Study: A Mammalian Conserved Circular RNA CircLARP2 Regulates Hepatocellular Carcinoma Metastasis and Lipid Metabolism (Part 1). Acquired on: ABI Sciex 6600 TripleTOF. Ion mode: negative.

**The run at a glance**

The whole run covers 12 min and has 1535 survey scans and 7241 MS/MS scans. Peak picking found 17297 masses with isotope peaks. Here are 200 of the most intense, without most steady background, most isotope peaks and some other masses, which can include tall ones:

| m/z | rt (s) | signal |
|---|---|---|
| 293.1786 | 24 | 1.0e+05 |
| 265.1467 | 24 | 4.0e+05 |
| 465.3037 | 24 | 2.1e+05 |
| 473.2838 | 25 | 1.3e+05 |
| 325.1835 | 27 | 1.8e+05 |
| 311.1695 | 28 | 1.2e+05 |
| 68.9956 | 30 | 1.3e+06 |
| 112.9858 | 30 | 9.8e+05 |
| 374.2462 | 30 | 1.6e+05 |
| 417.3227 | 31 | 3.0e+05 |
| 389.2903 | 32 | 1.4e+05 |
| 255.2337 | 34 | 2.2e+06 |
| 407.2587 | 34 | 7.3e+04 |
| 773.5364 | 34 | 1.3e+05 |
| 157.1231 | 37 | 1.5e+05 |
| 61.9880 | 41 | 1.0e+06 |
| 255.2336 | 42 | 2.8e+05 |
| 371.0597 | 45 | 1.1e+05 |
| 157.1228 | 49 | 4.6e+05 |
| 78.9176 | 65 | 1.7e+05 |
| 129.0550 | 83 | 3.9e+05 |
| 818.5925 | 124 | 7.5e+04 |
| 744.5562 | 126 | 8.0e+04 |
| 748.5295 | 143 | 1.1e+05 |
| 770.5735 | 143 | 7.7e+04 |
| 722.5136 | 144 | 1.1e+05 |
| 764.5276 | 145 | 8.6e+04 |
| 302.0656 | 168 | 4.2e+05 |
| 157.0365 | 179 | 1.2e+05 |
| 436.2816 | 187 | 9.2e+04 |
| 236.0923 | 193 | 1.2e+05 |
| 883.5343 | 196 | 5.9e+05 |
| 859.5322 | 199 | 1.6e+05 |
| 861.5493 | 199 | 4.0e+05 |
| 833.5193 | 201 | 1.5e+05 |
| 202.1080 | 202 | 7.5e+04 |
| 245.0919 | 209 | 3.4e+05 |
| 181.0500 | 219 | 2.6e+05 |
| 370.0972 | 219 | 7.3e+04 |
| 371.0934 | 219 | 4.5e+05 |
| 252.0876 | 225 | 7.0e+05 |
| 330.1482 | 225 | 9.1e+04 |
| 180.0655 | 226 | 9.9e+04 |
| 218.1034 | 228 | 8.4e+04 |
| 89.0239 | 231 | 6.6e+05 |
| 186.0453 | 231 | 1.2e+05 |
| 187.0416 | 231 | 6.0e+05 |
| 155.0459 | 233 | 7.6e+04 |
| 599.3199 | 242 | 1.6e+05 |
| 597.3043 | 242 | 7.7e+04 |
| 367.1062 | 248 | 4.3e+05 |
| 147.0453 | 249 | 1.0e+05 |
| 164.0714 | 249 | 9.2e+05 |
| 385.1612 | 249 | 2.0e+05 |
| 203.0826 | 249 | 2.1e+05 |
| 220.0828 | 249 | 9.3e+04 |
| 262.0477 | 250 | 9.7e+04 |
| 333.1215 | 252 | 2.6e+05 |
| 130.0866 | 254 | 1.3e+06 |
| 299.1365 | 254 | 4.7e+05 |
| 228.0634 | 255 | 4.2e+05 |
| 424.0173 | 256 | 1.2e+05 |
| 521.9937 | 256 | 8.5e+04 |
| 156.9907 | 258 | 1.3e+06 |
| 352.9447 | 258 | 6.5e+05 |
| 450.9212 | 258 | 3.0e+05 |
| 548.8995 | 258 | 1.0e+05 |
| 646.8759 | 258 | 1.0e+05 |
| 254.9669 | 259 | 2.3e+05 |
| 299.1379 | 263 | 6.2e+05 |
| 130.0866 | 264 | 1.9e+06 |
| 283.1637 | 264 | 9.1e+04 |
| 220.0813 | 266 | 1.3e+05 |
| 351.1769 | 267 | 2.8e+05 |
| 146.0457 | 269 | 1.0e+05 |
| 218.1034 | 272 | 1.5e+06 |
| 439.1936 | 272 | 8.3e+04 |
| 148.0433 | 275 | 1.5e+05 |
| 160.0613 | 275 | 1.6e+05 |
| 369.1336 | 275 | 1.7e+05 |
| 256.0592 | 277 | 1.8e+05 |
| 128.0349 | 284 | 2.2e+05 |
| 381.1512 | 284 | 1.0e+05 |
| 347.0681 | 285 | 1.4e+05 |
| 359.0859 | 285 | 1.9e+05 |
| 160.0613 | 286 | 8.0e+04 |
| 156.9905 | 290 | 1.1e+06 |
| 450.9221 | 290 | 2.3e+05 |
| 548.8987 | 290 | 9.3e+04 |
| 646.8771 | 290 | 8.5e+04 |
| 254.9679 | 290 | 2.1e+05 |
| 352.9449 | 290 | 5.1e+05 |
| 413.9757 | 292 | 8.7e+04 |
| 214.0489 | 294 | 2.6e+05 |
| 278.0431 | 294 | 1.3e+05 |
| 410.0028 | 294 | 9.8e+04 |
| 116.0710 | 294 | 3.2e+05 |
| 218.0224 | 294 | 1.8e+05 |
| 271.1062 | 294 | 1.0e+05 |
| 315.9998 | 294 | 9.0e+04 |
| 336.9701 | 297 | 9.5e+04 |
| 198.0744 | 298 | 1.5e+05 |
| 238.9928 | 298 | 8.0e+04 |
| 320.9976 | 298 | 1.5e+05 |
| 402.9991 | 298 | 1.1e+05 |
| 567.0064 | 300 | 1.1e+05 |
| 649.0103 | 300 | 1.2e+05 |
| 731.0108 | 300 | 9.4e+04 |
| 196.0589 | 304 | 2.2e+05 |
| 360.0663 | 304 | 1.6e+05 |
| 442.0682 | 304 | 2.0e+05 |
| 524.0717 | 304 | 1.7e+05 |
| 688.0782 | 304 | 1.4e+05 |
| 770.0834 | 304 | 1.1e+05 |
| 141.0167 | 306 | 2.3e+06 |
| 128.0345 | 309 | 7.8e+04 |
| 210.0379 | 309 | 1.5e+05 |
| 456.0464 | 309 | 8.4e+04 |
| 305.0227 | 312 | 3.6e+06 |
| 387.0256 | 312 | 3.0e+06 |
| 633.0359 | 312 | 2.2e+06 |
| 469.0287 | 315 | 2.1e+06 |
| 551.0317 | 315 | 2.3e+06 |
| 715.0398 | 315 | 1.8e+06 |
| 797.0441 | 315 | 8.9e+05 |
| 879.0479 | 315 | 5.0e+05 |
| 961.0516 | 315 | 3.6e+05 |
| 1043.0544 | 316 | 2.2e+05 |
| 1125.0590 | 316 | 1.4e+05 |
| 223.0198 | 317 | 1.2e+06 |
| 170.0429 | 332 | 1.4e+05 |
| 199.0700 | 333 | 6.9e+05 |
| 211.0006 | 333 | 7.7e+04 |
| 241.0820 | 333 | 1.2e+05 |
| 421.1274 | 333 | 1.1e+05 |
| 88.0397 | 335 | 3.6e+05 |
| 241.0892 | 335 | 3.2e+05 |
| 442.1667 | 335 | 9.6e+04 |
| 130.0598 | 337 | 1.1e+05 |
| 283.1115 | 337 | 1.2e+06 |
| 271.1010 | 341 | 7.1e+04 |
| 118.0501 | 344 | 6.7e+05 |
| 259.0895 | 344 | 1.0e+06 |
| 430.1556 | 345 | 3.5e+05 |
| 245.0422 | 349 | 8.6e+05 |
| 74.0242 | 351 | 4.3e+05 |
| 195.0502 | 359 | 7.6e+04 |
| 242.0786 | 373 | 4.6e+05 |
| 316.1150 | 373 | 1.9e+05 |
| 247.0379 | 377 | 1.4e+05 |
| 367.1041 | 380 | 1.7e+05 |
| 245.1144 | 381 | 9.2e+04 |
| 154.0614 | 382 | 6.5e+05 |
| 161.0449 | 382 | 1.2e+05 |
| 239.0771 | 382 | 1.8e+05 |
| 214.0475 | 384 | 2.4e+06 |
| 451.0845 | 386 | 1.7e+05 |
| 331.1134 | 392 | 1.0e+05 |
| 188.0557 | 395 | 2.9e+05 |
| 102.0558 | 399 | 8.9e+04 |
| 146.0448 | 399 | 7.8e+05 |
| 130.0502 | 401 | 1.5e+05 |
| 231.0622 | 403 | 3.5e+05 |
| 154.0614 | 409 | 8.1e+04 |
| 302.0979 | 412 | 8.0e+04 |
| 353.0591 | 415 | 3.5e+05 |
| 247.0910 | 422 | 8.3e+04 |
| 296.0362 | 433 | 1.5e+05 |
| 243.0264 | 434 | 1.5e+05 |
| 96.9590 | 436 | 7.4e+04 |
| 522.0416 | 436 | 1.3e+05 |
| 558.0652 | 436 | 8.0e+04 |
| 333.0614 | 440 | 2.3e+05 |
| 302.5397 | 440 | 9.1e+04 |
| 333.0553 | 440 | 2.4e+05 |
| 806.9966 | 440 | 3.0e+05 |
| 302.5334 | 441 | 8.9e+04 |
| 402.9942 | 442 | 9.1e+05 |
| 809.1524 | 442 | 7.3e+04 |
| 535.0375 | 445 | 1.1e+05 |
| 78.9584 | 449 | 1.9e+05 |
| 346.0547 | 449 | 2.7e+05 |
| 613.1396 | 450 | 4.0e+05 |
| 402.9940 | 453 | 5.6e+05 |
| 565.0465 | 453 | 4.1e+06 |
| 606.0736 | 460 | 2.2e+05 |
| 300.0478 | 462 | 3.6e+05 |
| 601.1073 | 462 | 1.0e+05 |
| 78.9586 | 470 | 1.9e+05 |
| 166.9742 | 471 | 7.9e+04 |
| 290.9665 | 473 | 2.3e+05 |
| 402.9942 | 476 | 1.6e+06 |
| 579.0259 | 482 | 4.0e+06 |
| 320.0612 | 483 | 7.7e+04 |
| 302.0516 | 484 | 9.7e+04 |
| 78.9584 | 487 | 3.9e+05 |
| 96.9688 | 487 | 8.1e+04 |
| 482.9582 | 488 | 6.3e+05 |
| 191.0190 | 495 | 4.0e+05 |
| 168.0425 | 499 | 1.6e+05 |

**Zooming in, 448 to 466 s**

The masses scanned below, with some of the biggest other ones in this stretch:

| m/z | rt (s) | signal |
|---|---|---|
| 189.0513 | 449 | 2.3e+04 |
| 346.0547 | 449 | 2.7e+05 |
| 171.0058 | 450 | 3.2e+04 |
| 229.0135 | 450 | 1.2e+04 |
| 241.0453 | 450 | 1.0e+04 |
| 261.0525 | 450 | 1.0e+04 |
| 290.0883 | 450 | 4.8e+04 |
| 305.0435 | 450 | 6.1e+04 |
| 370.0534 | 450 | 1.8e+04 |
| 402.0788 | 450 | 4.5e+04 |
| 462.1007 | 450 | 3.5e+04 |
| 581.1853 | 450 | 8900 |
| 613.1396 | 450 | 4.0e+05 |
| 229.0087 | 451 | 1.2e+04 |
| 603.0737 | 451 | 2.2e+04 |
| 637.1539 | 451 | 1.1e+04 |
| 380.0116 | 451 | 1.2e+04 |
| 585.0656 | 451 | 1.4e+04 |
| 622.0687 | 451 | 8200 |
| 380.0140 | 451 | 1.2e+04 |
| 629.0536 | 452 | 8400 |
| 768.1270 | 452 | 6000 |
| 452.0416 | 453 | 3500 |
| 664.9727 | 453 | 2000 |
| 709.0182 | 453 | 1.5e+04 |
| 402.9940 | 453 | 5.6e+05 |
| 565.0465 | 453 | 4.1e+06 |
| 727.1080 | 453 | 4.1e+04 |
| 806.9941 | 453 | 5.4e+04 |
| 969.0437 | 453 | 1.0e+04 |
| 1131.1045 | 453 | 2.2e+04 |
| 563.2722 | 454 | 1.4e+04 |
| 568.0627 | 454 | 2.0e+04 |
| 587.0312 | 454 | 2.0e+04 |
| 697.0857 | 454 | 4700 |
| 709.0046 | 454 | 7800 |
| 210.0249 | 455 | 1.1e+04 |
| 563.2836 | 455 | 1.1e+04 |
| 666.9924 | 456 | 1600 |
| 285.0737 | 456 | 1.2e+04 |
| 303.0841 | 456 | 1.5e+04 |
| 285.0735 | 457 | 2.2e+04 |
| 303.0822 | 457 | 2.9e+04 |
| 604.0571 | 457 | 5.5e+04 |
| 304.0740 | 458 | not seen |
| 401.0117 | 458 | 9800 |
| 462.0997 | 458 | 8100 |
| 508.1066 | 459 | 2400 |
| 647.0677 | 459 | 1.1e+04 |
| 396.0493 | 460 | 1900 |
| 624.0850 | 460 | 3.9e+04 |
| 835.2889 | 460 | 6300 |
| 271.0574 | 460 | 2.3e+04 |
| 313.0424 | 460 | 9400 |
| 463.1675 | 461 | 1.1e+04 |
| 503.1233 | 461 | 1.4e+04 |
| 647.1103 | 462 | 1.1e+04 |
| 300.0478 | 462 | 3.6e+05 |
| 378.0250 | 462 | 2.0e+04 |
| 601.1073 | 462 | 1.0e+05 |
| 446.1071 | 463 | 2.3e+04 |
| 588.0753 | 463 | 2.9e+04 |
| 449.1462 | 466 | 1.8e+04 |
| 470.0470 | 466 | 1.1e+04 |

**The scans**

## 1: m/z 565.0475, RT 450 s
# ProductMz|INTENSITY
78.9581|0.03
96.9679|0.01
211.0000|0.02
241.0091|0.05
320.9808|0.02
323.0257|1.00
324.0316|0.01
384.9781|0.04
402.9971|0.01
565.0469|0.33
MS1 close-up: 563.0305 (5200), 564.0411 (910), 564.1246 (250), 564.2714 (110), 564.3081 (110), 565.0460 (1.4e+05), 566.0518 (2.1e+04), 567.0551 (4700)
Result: [M-H]- of Uridine diphosphate glucose (C15H24N2O17P2); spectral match. O=c1ccn(C2OC(COP(=O)(O)OP(=O)(O)OC3OC(CO)C(O)C(O)C3O)C(O)C2O)c(=O)[nH]1 A positional isomer or stereoisomer could give the same spectrum. Class: Pyrimidine nucleotides.
Peak assignments:
565.0469: precursor
78.9581: O3P-

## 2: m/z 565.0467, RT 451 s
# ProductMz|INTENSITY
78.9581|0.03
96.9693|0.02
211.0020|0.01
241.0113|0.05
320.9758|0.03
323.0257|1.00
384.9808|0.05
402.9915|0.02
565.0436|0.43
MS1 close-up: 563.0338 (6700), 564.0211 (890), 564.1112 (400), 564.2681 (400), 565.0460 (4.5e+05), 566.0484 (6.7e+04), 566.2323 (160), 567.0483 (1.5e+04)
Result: Uridine diphosphate glucose, C15H24N2O17P2, [M-H]-, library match (level 2). SMILES C(O)C1OC(OP(=O)(O)OP(=O)(O)OCC2OC(n3ccc(=O)[nH]c3=O)C(O)C2O)C(O)C(O)C1O No standard was run, so an isomer is possible.
Peak assignments:
565.0436: precursor
96.9693: H2O4P-
78.9581: O3P-

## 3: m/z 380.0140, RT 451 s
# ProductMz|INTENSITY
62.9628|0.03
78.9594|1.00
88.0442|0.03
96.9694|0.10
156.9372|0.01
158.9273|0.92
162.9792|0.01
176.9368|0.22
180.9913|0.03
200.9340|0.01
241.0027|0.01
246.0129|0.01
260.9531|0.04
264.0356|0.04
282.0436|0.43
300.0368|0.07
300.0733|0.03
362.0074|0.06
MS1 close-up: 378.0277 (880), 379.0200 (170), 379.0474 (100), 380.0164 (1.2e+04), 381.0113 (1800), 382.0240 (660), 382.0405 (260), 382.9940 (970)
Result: Likely formula C8H17NO12P2 ([M-H]-, ion C8H16NO12P2-). Much of the strong signal is not assigned to this ion.

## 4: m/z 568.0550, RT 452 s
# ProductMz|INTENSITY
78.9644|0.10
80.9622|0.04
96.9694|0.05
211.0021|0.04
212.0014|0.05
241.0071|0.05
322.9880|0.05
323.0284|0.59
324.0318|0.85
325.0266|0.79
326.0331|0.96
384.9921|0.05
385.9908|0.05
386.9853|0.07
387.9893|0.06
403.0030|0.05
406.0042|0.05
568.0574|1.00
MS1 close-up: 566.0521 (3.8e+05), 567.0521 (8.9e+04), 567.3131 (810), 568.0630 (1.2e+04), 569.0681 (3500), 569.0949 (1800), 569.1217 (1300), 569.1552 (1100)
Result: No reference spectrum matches. Ranked ion formulas (unconfirmed): C15H23NO20P- 0.17.

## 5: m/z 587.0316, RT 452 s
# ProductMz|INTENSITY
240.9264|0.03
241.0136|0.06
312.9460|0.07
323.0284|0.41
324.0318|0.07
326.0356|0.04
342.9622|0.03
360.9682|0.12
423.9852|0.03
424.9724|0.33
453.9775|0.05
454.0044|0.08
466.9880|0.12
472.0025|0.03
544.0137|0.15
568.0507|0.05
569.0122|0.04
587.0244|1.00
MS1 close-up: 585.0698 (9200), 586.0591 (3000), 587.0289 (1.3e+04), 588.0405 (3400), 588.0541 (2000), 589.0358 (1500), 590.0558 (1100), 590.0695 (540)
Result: Comes out with scan 1, and the two masses fit one molecule, C15H24N2O17P2, as [M-H]- there and [M+Na-2H]- here. Likely Uridine diphosphate glucose, O=c1nc(O)ccn1C1OC(COP(=O)(O)OP(=O)(O)OC2OC(CO)C(O)C(O)C2O)C(O)C1O or a close isomer (C15H24N2O17P2, [M+Na-2H]-). (p = 0.83). Likely class: Pyrimidine nucleotides. Another ion of the same compound would help confirm this.
Peak assignments:
587.0244: precursor
423.9852: C12H12NO12P2-

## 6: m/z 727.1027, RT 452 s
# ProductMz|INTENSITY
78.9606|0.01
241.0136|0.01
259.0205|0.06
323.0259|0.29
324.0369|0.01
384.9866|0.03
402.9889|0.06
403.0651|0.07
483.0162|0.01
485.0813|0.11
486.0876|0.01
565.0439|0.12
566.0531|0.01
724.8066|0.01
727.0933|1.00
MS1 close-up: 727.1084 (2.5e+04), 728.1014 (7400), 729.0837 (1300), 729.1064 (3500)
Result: Composition C21H33N2O22P2-; not identified further. (p = 0.93)

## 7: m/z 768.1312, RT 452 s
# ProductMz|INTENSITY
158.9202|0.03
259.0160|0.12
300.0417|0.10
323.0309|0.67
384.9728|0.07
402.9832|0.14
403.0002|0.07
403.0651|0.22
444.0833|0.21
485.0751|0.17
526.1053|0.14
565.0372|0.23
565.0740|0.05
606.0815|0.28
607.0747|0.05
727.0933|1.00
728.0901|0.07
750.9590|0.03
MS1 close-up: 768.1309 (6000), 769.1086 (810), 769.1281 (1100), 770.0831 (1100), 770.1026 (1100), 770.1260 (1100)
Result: Best ion formula, uncertain: C23H36N3O22P2-. A better scan would help confirm this. (p = 0.73).
Possible structures for C23H37N3O22P2 [M-H]- (probability):
7% CC(=O)NC1C(OP(=O)(O)OP(=O)(O)OCC2OC(n3ccc(=O)[nH]c3=O)C(O)C2O)OC(CO)C(OC2OC(CO)C(O)C(O)C2O)C1O
5% CC(=O)NC1C(OP(=O)(O)OP(=O)(O)OCC2OC(n3ccc(=O)[nH]c3=O)C(O)C2O)OC(CO)C(O)C1OC1OC(CO)C(O)C(O)C1O
88% other
Peak assignments:
728.0901: C20H32N3O22P2- loss of C3H4

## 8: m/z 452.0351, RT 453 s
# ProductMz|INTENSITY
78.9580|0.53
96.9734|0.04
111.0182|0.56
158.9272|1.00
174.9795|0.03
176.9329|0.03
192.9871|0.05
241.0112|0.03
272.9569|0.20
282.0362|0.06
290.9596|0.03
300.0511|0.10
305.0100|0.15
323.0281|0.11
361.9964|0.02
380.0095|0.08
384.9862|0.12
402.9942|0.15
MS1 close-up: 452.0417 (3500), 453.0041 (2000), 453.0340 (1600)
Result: Reads as inorganic or metal-containing ion. A better scan would help confirm this. (p = 0.78)

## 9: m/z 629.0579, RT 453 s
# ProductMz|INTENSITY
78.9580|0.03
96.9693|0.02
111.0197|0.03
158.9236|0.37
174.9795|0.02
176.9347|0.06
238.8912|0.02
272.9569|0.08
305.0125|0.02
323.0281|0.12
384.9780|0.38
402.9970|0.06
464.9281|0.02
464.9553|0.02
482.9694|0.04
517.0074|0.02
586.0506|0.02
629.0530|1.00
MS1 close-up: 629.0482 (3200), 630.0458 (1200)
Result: Best ion formula, uncertain: C18H23N4O17P2-. A better scan would help confirm this. (p = 0.71).
Possible structures for C18H24N4O17P2 [M-H]- (probability):
24% O=c1ccn(C2OC(COP(=O)(O)OP(=O)(O)OCC3OC(n4ccc(=O)[nH]c4=O)C(O)C3O)C(O)C2O)c(=O)[nH]1
3% O=c1ccn(C2OC(COP(=O)(O)OC3C(O)C(CO)OC3n3ccc(=O)[nH]c3=O)C(OP(=O)(O)O)C2O)c(=O)[nH]1
73% other
Peak assignments:
629.0530: precursor
586.0506: C17H22N3O16P2- loss of HNCO
464.9281: C13H7O15P2-
174.9795: C5H4O5P-
111.0197: C4H3N2O2-
96.9693: H2O4P-
78.9580: O3P-

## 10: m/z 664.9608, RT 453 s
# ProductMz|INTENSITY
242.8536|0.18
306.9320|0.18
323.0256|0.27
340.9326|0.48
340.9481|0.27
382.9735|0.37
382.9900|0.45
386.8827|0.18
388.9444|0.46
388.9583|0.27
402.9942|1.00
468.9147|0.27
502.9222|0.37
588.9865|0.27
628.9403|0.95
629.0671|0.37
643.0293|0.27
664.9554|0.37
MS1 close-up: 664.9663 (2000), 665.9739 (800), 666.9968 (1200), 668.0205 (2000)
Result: Reads as inorganic or metal-containing ion. (p = 0.65)

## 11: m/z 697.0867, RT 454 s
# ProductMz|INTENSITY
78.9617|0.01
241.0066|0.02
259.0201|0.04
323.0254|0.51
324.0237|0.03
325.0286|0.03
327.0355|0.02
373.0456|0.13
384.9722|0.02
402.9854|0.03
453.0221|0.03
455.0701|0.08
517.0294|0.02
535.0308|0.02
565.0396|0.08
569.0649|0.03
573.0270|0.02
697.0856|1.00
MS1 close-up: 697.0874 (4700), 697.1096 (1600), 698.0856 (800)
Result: Likely formula C20H32N2O21P2 ([M-H]-, ion C20H31N2O21P2-). (p = 0.75) Likely class: Pyrimidine nucleotides.

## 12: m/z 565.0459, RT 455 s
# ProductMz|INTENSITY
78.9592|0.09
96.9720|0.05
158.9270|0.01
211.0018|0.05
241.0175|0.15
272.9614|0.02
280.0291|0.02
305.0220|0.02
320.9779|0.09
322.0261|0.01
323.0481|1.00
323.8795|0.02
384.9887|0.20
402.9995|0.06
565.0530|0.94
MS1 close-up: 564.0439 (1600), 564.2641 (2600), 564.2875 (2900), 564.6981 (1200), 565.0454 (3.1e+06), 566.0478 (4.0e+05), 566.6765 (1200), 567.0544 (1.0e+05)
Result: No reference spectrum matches. Ranked ion formulas (unconfirmed): C15H23N2O17P2- 0.46.

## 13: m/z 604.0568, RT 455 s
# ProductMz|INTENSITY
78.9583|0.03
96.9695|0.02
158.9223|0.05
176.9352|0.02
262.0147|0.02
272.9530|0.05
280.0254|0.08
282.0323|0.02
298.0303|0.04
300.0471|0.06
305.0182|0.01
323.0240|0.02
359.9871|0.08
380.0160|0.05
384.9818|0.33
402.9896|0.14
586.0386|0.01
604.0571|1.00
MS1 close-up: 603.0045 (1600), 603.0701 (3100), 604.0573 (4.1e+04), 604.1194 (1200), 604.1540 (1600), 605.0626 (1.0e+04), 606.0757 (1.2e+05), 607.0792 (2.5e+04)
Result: Likely formula C17H25N3O17P2 ([M-H]-, ion C17H24N3O17P2-). (p = 0.96).
Possible structures for C17H25N3O17P2 [M-H]- (probability):
20% CC(=O)NC1C(OP(=O)(O)OP(=O)(O)OCC2OC(n3ccc(=O)[nH]c3=O)C(O)C2O)OC(CO)C(=O)C1O (in silico)
80% other
Peak assignments:
604.0571: precursor
96.9695: H2O4P-
78.9583: O3P-

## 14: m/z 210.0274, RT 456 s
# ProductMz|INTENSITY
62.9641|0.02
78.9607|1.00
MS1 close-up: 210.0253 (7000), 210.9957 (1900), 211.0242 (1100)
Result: Best ion formula, uncertain: C4H9N3O5P-. Another ion of the same compound would help confirm this. Much of the strong signal is not assigned to this ion.

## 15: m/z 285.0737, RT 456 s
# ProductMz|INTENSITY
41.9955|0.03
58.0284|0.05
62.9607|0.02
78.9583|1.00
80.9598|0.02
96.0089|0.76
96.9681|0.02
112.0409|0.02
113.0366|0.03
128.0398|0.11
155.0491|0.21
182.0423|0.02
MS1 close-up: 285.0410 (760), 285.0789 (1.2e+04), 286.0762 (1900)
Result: Best ion formula, uncertain: C11H13N2O7-. Much of the strong signal is not assigned to this ion.

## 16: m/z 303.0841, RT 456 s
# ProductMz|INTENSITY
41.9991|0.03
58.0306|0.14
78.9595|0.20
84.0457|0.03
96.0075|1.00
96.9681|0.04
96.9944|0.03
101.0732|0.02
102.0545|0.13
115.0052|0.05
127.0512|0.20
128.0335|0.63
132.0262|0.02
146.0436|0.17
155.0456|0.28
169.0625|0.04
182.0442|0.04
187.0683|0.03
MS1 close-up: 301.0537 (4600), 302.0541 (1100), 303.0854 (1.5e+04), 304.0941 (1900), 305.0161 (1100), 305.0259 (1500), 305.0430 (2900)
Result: Likely spaglumic acid, CC(=O)NC(CC(=O)O)C(=O)NC(CCC(=O)O)C(=O)O or a close isomer (C11H16N2O8, [M-H]-). (p = 0.86). Likely class: Carboxylic acids and derivatives.
Peak assignments:
155.0456: C6H7N2O3-
127.0512: C5H7N2O2-
58.0306: C2H4NO-

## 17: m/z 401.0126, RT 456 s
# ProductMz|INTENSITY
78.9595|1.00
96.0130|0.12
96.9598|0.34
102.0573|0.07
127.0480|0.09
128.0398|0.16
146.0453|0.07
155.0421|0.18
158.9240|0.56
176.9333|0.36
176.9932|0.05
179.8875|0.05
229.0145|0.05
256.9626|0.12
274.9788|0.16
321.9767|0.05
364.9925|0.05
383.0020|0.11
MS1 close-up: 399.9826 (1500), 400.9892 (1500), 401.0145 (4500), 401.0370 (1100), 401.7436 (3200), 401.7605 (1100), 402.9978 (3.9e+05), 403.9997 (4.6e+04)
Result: Reads as inorganic or metal-containing ion. A better scan would help confirm this. (p = 0.78)

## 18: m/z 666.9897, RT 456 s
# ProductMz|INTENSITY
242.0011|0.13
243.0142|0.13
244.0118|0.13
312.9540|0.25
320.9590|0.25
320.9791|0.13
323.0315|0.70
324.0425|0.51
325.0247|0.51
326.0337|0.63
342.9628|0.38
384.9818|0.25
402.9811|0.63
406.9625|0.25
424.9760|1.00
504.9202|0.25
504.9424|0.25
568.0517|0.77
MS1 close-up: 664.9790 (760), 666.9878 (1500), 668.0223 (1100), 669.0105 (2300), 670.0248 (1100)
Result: Best ion formula, uncertain: C15H23N2NaO20P3-. Another ion of the same compound would help confirm this. (p = 0.65).
Peak assignments:
504.9424: C9H13N2NaO15P3-
244.0118: C3H13NNaO6P2-

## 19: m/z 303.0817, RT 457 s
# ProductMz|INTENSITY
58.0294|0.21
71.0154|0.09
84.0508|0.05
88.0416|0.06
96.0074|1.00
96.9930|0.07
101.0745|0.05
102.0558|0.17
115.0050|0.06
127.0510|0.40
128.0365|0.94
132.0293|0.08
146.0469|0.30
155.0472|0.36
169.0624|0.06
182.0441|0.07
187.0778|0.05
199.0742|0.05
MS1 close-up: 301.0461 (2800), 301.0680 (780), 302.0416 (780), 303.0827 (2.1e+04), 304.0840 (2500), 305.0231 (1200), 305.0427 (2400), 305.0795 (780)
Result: C11H16N2O8, [M-H]-: spaglumic acid or an isomer (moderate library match). C(CC(=O)O)(NC(C)=O)C(=O)NC(CCC(=O)O)C(=O)O. Class: Organic acids and derivatives > Carboxylic acids and derivatives.
Peak assignments:
155.0472: C6H7N2O3-
146.0469: C5H8NO4-
102.0558: C4H8NO2-
96.9930: C4HO3-
58.0294: C2H4NO-

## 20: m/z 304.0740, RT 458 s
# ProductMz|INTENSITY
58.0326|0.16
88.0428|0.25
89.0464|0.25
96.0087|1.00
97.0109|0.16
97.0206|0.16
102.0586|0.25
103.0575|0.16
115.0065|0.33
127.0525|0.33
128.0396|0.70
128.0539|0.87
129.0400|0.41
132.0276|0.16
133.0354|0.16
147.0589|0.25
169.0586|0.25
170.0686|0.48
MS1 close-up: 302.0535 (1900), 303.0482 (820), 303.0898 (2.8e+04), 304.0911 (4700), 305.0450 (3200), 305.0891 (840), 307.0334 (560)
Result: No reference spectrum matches. No confident formula. By mass alone: 96.0087 C4H2NO2-.

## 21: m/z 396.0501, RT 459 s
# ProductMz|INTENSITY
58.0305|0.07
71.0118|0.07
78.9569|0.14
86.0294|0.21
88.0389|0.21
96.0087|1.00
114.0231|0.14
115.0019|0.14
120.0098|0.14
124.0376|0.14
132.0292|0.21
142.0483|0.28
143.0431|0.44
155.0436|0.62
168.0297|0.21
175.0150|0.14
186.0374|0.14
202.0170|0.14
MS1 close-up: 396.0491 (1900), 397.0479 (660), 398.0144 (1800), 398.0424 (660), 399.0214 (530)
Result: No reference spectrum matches. No confident formula. By mass alone: 96.0087 C4H2NO2-, 58.0305 C2H4NO-.

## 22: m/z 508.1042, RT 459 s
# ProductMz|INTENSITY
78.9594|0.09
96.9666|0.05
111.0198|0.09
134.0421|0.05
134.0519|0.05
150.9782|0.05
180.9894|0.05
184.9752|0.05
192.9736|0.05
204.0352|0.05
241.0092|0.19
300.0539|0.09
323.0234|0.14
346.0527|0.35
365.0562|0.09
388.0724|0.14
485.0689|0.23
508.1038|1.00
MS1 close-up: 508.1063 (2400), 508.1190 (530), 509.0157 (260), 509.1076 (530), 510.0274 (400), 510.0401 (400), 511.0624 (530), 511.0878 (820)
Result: Best ion formula, uncertain: C15H27NO16P-. Another ion of the same compound would help confirm this.

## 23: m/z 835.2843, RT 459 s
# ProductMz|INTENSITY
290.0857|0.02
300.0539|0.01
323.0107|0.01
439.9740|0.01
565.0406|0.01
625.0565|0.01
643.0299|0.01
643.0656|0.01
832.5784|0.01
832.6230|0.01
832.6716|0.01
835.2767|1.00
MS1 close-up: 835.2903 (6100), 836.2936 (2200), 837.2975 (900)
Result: Best ion formula, uncertain: C31H51N2O24-. (p = 0.63).
Possible structures for C31H52N2O24 [M-H]- (probability):
12% alpha-Neup5Ac-(2->3)-Galp-(1->4)-GlcpNAc-(1->2)-Manp, CC(=O)NC1C(OC2C(O)OC(CO)C(O)C2O)OC(CO)C(OC2OC(CO)C(O)C(OC3(C(=O)O)CC(O)C(NC(C)=O)C(C(O)C(O)CO)O3)C2O)C1O
5% beta-GalpNAc-(1->4)-[alpha-Neup5Ac-(2->3)]-Galp-(1->4)-Glcp, CC(=O)NC1C(OC2C(CO)OC(OC3C(CO)OC(O)C(O)C3O)C(O)C2OC2(C(=O)O)CC(O)C(NC(C)=O)C(C(O)C(O)CO)O2)OC(CO)C(O)C1O
3% Glycan Sialylated tetraose type 2, CC(=O)NC1C(OC2C(O)C(O)OC(CO)C2O)OC(CO)C(OC2OC(CO)C(O)C(OC3(C(=O)O)CC(O)C(NC(C)=O)C(C(O)C(O)CO)O3)C2O)C1O
80% other

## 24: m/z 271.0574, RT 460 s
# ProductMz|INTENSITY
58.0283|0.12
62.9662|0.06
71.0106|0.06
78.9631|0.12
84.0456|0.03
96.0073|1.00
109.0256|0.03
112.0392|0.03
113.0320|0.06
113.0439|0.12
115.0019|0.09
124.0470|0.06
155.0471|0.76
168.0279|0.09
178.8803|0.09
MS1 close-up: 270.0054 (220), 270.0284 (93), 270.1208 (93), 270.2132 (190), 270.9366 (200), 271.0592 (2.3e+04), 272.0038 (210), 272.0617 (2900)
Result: Likely formula C10H12N2O7 ([M-H]-, ion C10H11N2O7-). (p = 0.97). Likely class: Carboxylic acids and derivatives.
Possible structures for C10H12N2O7 [M-H]- (probability):
21% CC(=O)NC1CC(=O)N(C(CC(=O)O)C(=O)O)C1=O (in silico)
79% other
Peak assignments:
155.0471: C6H7N2O3-

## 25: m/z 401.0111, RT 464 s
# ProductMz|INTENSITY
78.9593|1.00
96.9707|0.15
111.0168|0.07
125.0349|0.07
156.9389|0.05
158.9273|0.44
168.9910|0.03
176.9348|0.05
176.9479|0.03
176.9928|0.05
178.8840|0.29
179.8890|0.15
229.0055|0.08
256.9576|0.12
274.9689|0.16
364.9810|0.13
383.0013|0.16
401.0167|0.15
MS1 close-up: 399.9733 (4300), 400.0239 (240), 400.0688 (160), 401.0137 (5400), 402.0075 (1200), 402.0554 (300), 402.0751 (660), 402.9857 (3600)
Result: Reads as inorganic or metal-containing ion. (p = 0.80)

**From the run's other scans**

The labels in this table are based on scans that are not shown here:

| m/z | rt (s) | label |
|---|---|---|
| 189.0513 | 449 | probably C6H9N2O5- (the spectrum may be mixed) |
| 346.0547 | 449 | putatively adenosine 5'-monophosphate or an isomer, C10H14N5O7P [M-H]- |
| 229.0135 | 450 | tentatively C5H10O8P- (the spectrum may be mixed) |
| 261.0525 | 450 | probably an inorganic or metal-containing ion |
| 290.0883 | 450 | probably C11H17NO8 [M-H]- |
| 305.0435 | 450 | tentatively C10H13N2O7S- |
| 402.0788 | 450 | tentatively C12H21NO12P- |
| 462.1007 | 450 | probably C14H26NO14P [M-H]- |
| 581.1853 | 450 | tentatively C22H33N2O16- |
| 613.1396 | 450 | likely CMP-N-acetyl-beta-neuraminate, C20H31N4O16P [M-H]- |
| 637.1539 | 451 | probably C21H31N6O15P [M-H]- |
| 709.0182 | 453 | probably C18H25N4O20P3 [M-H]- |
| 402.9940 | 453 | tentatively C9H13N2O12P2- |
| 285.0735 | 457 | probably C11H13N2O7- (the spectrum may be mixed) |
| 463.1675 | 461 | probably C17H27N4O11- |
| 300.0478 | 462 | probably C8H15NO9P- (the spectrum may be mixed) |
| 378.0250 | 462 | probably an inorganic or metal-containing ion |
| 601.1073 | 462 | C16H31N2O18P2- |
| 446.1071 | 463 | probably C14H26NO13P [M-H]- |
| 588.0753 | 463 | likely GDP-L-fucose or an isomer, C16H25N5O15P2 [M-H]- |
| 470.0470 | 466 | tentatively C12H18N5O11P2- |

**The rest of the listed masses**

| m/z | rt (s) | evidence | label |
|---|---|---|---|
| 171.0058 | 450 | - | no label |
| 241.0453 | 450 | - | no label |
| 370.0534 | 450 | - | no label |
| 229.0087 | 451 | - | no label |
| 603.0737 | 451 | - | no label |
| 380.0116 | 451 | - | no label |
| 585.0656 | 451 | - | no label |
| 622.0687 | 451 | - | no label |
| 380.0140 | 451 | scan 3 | probably C8H17NO12P2 [M-H]- (the spectrum may be mixed) |
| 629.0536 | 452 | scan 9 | tentatively C18H23N4O17P2- |
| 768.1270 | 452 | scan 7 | tentatively C23H36N3O22P2- |
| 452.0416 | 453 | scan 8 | probably an inorganic or metal-containing ion |
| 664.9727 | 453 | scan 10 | probably an inorganic or metal-containing ion |
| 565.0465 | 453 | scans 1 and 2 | putatively Uridine diphosphate glucose or an isomer, C15H24N2O17P2 [M-H]- |
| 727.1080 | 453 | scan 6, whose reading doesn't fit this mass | no label |
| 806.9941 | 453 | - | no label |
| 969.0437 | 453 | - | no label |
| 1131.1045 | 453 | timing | probably [2M-H]- of the molecule that gives 565.0465 (putatively Uridine diphosphate glucose or an isomer) |
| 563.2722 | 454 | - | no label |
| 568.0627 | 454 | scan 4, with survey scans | probably an isotope peak of 565.0465 |
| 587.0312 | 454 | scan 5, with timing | probably [M+Na-2H]- of the molecule that gives 565.0465 (putatively Uridine diphosphate glucose or an isomer) |
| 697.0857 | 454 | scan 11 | probably C20H32N2O21P2 [M-H]- |
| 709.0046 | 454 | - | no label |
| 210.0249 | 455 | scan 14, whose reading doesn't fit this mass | no label |
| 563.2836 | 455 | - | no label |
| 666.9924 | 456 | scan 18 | tentatively C15H23N2NaO20P3- |
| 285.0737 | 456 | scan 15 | tentatively C11H13N2O7- (the spectrum may be mixed) |
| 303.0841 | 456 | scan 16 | likely spaglumic acid or an isomer, C11H16N2O8 [M-H]- |
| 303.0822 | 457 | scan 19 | tentatively spaglumic acid or an isomer, C11H16N2O8 [M-H]- |
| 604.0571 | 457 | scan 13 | probably C17H25N3O17P2 [M-H]- |
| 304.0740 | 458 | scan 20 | no label |
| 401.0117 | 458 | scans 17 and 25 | probably an inorganic or metal-containing ion |
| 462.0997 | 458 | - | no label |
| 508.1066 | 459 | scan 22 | tentatively C15H27NO16P- |
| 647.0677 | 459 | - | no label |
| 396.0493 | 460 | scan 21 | no label |
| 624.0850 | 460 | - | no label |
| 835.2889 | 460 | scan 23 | tentatively C31H51N2O24- |
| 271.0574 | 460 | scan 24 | probably C10H12N2O7 [M-H]- |
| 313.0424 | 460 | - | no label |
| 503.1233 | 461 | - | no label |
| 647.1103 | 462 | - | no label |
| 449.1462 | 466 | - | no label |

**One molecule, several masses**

- At 453 s, 3 masses probably come from one molecule, putatively Uridine diphosphate glucose or an isomer (C15H24N2O17P2): 565.0465 [M-H]-, 587.0312 [M+Na-2H]- and 1131.1045 [2M-H]-.